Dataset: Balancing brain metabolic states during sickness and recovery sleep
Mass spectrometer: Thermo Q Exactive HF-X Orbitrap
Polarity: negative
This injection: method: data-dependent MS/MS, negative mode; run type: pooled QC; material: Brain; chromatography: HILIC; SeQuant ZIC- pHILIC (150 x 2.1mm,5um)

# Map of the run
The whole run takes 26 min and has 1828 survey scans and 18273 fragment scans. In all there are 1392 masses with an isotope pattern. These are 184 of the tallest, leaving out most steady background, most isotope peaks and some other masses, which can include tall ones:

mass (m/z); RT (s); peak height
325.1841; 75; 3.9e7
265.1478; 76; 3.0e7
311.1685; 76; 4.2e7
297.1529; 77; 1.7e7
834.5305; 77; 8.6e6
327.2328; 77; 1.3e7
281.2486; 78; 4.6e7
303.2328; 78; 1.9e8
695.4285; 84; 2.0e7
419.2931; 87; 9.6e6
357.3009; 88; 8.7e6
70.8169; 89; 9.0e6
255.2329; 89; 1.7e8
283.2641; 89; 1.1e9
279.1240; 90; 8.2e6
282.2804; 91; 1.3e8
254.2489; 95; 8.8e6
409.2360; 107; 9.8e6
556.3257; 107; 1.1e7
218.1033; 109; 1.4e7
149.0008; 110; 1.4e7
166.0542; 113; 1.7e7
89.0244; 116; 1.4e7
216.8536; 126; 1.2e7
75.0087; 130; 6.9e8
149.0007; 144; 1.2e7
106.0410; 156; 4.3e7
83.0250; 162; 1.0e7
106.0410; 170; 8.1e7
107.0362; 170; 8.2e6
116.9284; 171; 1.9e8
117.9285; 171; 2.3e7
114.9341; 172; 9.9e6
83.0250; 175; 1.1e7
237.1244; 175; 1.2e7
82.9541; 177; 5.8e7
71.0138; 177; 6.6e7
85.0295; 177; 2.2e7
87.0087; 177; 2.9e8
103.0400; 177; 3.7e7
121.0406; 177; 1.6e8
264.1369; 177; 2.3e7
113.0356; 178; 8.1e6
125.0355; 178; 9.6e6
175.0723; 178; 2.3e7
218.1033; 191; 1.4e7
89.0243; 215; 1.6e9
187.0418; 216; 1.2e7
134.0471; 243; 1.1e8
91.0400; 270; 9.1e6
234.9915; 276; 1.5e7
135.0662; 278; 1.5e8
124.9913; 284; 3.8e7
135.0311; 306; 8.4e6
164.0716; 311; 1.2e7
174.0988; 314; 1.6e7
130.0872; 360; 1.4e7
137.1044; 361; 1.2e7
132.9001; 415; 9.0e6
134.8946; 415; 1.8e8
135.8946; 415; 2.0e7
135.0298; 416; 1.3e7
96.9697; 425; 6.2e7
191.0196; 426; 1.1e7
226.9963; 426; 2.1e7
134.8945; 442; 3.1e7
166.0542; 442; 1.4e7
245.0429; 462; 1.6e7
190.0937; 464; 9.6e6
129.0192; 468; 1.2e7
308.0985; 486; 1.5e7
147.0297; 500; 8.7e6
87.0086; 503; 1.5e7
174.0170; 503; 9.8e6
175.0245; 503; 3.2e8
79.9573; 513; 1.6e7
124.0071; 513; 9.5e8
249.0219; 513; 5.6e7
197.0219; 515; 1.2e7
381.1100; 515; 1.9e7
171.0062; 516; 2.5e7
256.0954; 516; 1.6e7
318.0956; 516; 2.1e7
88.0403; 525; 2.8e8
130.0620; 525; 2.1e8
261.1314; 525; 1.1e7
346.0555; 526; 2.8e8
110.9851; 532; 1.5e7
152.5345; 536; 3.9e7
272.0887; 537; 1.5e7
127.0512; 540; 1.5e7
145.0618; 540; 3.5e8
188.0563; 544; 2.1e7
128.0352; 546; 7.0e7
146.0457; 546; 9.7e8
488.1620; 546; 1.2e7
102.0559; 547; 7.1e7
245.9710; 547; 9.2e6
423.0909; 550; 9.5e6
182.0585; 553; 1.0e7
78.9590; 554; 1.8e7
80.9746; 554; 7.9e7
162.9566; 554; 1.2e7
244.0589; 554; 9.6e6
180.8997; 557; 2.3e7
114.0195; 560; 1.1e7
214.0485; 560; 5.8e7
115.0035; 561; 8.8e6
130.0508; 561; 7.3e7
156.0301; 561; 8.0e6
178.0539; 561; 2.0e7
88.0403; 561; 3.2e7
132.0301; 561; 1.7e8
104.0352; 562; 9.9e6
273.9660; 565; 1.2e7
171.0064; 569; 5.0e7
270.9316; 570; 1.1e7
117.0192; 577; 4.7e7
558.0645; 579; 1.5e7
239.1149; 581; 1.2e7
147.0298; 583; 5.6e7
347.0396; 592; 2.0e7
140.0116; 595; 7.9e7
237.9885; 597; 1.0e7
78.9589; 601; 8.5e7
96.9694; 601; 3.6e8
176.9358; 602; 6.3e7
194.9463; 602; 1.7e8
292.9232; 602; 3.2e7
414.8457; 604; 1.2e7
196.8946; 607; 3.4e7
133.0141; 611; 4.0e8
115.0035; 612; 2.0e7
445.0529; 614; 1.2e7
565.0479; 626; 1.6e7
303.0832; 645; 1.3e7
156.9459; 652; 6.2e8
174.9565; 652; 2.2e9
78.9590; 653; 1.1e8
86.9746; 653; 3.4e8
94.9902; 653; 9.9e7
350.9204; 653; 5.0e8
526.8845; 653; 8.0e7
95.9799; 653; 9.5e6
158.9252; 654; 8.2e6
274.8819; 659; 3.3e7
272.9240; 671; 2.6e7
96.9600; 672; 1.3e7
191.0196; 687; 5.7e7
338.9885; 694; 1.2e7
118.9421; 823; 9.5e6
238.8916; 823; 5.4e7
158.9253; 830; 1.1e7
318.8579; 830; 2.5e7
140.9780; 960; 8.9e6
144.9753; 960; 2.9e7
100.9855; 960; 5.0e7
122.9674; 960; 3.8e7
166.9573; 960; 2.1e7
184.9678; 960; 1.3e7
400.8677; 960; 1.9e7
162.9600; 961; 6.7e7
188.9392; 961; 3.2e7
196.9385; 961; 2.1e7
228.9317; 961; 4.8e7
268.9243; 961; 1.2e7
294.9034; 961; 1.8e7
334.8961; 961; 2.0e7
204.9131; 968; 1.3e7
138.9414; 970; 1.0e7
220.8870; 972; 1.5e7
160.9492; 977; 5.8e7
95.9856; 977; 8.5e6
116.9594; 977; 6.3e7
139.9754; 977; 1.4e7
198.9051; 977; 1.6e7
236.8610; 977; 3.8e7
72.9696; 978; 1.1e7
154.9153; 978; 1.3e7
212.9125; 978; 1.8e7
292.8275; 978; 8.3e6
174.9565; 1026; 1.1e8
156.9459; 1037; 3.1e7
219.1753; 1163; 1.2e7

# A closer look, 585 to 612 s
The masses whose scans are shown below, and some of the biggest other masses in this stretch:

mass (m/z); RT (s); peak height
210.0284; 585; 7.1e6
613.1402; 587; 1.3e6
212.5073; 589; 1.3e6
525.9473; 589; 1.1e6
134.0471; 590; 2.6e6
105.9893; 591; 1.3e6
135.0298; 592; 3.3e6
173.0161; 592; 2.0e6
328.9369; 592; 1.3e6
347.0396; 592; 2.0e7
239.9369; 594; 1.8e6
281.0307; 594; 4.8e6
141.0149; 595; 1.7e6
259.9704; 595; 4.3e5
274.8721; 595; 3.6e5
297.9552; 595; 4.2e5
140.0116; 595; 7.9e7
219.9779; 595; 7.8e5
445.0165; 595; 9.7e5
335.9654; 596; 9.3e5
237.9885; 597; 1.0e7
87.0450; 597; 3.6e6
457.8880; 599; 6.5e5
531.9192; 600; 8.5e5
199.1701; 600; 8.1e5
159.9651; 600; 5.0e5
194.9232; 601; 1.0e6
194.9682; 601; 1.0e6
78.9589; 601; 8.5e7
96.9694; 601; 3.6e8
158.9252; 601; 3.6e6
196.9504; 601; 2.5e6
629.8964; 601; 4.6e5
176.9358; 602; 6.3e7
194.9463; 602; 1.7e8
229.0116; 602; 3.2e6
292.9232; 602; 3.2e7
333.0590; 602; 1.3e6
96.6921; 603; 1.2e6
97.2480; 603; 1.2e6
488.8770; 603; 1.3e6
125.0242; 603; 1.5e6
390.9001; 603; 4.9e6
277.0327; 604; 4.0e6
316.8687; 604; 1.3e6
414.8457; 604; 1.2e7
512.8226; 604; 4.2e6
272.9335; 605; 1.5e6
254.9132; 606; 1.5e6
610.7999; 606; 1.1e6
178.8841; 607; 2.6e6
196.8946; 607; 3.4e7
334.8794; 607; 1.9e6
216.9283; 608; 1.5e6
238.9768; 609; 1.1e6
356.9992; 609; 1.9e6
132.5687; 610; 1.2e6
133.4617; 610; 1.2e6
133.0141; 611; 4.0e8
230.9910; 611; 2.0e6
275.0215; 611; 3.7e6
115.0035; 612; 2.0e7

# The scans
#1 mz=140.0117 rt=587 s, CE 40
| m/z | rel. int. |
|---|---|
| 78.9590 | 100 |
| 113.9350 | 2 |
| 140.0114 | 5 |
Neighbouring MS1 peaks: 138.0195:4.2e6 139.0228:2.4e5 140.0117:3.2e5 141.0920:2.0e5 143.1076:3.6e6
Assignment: C2H7NO4P-; most likely C2H8NO4P as [M-H]-. No structure assigned.
Peak formulas, by exact mass: 78.9590: O3P- loss of C2H7NO; 140.0114: precursor

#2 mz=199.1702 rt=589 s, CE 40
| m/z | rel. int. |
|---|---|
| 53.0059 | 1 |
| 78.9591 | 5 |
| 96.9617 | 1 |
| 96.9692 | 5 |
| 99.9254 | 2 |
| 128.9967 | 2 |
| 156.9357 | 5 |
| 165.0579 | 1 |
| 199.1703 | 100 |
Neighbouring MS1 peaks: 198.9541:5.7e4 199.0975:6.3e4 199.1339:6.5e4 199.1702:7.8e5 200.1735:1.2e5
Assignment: The ion is C12H23O2-.

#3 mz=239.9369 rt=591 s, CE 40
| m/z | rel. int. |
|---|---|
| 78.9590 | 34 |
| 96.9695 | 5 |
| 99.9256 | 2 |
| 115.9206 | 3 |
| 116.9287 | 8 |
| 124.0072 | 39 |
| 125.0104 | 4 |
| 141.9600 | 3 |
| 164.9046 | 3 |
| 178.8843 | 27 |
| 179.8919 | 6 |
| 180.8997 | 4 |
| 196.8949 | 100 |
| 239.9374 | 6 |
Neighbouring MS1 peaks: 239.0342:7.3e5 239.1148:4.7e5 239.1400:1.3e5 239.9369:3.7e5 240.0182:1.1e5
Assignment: Reads as inorganic or metal-containing ion.

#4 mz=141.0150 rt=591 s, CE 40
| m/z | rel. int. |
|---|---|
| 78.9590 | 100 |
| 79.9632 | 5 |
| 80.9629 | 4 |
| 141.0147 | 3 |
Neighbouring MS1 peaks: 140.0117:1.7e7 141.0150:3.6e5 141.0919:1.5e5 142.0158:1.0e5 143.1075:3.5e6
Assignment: The ion is C2H7NO4P-. What was isolated is the M+1 isotope of that ion.

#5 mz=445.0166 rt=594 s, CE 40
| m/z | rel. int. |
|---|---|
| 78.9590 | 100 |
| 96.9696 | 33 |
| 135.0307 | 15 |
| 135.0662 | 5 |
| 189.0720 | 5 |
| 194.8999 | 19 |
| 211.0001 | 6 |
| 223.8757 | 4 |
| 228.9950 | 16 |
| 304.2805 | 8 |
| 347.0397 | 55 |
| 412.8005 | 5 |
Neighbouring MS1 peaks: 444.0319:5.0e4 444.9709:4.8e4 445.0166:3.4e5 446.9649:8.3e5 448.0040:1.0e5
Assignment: The ion is C10H15N4O12P2-. Class: Purine nucleotides.
Peak formulas, by exact mass: 78.9590: O3P-; 96.9696: H2O4P-; 135.0662: C5H11O4-; 347.0397: C10H12N4O8P- loss of H3PO4

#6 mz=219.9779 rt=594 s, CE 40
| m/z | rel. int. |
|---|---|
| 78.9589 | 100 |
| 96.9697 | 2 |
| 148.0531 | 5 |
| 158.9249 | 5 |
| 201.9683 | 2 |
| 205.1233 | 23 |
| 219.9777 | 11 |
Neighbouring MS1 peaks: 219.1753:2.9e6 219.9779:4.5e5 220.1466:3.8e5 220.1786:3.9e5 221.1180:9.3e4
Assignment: Tentatively 2-aminoethyl phosphono hydrogen phosphate, NCCOP(=O)(O)OP(=O)(O)O (C2H9NO7P2, [M-H]-). The spectrum may be mixed.
Structure candidates for C2H9NO7P2 [M-H]-, most likely first: 2-aminoethyl phosphono hydrogen phosphate, NCCOP(=O)(O)OP(=O)(O)O 50%; not listed 50%
Peak formulas, by exact mass: 78.9589: O3P-; 158.9249: HO6P2- loss of C2H7NO; 219.9777: precursor

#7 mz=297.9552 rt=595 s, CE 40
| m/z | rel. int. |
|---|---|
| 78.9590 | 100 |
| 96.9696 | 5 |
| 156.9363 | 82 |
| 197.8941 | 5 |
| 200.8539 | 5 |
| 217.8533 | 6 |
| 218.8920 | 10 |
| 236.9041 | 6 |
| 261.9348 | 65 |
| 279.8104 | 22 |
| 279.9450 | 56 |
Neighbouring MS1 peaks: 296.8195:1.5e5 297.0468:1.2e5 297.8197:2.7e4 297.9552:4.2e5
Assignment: Reads as inorganic or metal-containing ion.

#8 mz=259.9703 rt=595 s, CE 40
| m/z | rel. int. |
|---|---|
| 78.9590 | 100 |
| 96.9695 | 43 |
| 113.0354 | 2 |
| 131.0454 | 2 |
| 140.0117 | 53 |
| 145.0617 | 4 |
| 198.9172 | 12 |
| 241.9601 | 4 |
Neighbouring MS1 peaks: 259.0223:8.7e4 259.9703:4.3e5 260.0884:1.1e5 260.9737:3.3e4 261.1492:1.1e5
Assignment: Reads as inorganic or metal-containing ion.

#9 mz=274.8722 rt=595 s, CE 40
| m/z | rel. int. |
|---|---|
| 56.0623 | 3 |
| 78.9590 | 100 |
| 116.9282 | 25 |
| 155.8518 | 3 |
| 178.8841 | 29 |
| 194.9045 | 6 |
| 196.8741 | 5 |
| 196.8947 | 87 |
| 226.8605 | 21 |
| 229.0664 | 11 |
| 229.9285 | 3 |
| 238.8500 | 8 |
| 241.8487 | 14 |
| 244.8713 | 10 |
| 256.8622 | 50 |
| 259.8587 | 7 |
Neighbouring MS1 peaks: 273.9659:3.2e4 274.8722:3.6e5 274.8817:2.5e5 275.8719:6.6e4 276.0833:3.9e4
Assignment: Reads as inorganic or metal-containing ion.

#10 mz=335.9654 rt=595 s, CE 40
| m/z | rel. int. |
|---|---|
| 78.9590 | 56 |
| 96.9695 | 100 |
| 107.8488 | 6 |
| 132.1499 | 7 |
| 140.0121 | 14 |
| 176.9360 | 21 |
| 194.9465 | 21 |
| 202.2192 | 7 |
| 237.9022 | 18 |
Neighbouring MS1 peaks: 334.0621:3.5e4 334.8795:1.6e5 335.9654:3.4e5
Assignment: Reads as inorganic or metal-containing ion.

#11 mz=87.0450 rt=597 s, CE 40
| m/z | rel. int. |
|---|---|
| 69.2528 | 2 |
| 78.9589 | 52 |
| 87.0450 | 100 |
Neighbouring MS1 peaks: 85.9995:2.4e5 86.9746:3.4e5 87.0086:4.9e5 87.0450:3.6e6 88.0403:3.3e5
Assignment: Ion formula probably C4H7O2-. A better scan would help confirm this.

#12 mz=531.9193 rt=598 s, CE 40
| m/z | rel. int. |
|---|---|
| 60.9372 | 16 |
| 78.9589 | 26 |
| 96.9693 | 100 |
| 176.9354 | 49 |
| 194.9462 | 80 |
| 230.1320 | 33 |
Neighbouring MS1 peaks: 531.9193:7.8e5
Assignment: Reads as inorganic or metal-containing ion.

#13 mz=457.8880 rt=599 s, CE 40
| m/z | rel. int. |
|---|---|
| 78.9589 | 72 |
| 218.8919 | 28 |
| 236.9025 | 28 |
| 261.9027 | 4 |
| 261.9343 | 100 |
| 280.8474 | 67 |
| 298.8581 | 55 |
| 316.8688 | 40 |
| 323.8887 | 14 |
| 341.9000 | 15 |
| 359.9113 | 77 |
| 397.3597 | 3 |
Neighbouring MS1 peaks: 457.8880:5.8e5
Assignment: Reads as inorganic or metal-containing ion.

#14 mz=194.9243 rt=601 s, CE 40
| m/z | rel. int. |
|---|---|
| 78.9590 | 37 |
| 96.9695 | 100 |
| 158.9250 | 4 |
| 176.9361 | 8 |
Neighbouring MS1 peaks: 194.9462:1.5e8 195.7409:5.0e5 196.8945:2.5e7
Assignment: Reads as inorganic or metal-containing ion. The spectrum may be mixed.

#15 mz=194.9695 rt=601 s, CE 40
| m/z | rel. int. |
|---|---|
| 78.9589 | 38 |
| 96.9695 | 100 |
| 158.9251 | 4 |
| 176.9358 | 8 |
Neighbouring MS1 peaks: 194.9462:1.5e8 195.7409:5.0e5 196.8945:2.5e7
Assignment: Reads as inorganic or metal-containing ion. The spectrum may be mixed.

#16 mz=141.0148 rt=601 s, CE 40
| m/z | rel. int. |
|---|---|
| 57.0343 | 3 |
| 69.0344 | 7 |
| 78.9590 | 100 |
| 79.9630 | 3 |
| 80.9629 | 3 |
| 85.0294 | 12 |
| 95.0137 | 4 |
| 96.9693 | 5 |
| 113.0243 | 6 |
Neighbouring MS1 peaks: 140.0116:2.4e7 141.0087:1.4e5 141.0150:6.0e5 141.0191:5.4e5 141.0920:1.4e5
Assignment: No confident formula. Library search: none. The spectrum may be mixed.

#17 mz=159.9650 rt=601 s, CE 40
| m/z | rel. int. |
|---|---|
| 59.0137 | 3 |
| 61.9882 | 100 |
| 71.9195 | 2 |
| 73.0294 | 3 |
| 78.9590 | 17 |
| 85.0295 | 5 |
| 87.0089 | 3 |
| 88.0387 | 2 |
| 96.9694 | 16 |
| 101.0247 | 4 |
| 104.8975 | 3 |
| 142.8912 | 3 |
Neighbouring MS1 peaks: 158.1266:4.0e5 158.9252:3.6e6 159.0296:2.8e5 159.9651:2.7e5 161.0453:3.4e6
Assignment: Reads as salt cluster ion (H3NO7P-).

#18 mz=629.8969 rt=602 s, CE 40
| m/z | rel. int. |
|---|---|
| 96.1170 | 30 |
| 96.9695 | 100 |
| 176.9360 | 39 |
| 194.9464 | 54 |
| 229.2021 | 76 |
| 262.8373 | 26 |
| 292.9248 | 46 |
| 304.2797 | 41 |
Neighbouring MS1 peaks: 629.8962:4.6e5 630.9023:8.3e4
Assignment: Reads as inorganic or metal-containing ion.

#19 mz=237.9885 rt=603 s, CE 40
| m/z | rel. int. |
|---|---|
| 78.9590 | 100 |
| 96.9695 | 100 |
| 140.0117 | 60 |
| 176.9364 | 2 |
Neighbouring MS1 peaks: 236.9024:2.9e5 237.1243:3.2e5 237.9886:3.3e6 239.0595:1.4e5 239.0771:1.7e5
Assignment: Reads as inorganic or metal-containing ion.

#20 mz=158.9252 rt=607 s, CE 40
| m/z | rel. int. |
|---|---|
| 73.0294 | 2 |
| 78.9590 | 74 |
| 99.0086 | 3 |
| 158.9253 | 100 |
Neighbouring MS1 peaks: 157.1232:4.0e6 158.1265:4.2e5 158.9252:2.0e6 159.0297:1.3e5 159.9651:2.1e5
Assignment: Reads as inorganic or metal-containing ion.

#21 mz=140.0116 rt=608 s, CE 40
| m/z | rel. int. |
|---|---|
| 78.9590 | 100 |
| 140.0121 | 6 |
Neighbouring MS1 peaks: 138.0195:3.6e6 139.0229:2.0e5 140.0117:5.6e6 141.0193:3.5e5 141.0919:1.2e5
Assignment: Likely Ethanolamine phosphate, NCCOP(=O)(O)O (C2H8NO4P, [M-H]-). Class: Organic phosphoric acids and derivatives. A better scan would help confirm this.
Structure candidates for C2H8NO4P [M-H]-, most likely first: Ethanolamine phosphate, NCCOP(=O)(O)O 84%; not listed 16%
Peak formulas, by exact mass: 78.9590: O3P- metaphosphate; 140.0121: precursor

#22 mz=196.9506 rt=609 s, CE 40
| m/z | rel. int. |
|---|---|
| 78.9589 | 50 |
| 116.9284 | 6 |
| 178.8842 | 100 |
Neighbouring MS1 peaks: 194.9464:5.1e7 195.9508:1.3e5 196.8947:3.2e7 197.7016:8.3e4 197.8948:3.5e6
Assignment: Reads as inorganic or metal-containing ion. The spectrum may be mixed.

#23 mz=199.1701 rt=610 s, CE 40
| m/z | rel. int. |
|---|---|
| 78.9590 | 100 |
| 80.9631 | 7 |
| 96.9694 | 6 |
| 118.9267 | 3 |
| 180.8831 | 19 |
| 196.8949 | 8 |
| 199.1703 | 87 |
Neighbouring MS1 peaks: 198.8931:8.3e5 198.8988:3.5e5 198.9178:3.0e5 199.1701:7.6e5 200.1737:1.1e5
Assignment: The ion is C12H23O2-. The spectrum may be mixed.

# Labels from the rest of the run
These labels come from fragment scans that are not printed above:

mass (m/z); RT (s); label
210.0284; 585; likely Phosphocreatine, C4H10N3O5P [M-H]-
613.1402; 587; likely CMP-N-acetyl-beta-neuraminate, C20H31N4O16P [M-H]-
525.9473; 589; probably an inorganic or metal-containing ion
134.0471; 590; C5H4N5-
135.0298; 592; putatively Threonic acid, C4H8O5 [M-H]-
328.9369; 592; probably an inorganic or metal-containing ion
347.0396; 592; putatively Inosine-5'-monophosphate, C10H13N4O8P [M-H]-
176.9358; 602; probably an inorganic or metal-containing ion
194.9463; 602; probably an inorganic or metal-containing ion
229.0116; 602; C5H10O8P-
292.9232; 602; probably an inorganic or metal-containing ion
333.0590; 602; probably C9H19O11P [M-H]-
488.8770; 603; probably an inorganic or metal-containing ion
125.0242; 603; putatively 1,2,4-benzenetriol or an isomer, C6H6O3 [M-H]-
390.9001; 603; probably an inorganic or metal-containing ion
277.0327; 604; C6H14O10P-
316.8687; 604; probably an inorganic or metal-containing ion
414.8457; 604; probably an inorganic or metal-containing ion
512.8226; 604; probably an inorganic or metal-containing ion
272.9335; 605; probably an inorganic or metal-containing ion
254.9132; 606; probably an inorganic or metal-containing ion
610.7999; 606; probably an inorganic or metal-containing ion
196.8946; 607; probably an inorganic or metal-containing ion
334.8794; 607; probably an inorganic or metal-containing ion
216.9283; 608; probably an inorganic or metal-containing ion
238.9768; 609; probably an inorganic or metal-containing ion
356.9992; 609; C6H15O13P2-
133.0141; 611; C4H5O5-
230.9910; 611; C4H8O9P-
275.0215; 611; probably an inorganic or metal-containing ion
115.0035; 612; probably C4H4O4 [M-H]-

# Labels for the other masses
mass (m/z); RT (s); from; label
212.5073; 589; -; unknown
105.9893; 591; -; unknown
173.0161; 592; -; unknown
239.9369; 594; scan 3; probably an inorganic or metal-containing ion
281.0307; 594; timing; probably [2M-H]- of the molecule that gives 140.0116 (likely Ethanolamine phosphate)
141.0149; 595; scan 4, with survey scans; probably an isotope peak of 140.0116
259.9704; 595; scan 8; probably an inorganic or metal-containing ion
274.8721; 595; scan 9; probably an inorganic or metal-containing ion
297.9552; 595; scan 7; probably an inorganic or metal-containing ion
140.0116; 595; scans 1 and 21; likely Ethanolamine phosphate, C2H8NO4P [M-H]-
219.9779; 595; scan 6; tentatively 2-aminoethyl phosphono hydrogen phosphate, C2H9NO7P2 [M-H]- (the spectrum may be mixed)
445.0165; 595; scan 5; C10H15N4O12P2-
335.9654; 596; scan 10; probably an inorganic or metal-containing ion
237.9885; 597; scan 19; probably an inorganic or metal-containing ion
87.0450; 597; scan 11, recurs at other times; tentatively C4H7O2- (perhaps background, or a peak's tail)
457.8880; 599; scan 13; probably an inorganic or metal-containing ion
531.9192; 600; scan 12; probably an inorganic or metal-containing ion
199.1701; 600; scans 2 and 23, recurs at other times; probably C12H23O2- (perhaps background, or a peak's tail)
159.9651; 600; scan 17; probably a salt cluster ion
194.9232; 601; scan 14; probably an inorganic or metal-containing ion
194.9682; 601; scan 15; probably an inorganic or metal-containing ion
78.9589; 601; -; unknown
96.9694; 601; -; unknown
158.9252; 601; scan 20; probably an inorganic or metal-containing ion
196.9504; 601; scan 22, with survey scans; probably an isotope peak of 194.9463
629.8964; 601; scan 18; probably an inorganic or metal-containing ion
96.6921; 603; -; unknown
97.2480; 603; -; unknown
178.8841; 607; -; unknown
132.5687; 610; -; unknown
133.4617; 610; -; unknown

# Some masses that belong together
- At 595 s, 2 masses probably come from one molecule, likely Ethanolamine phosphate (C2H8NO4P): 140.0116 [M-H]- and 281.0307 [2M-H]-.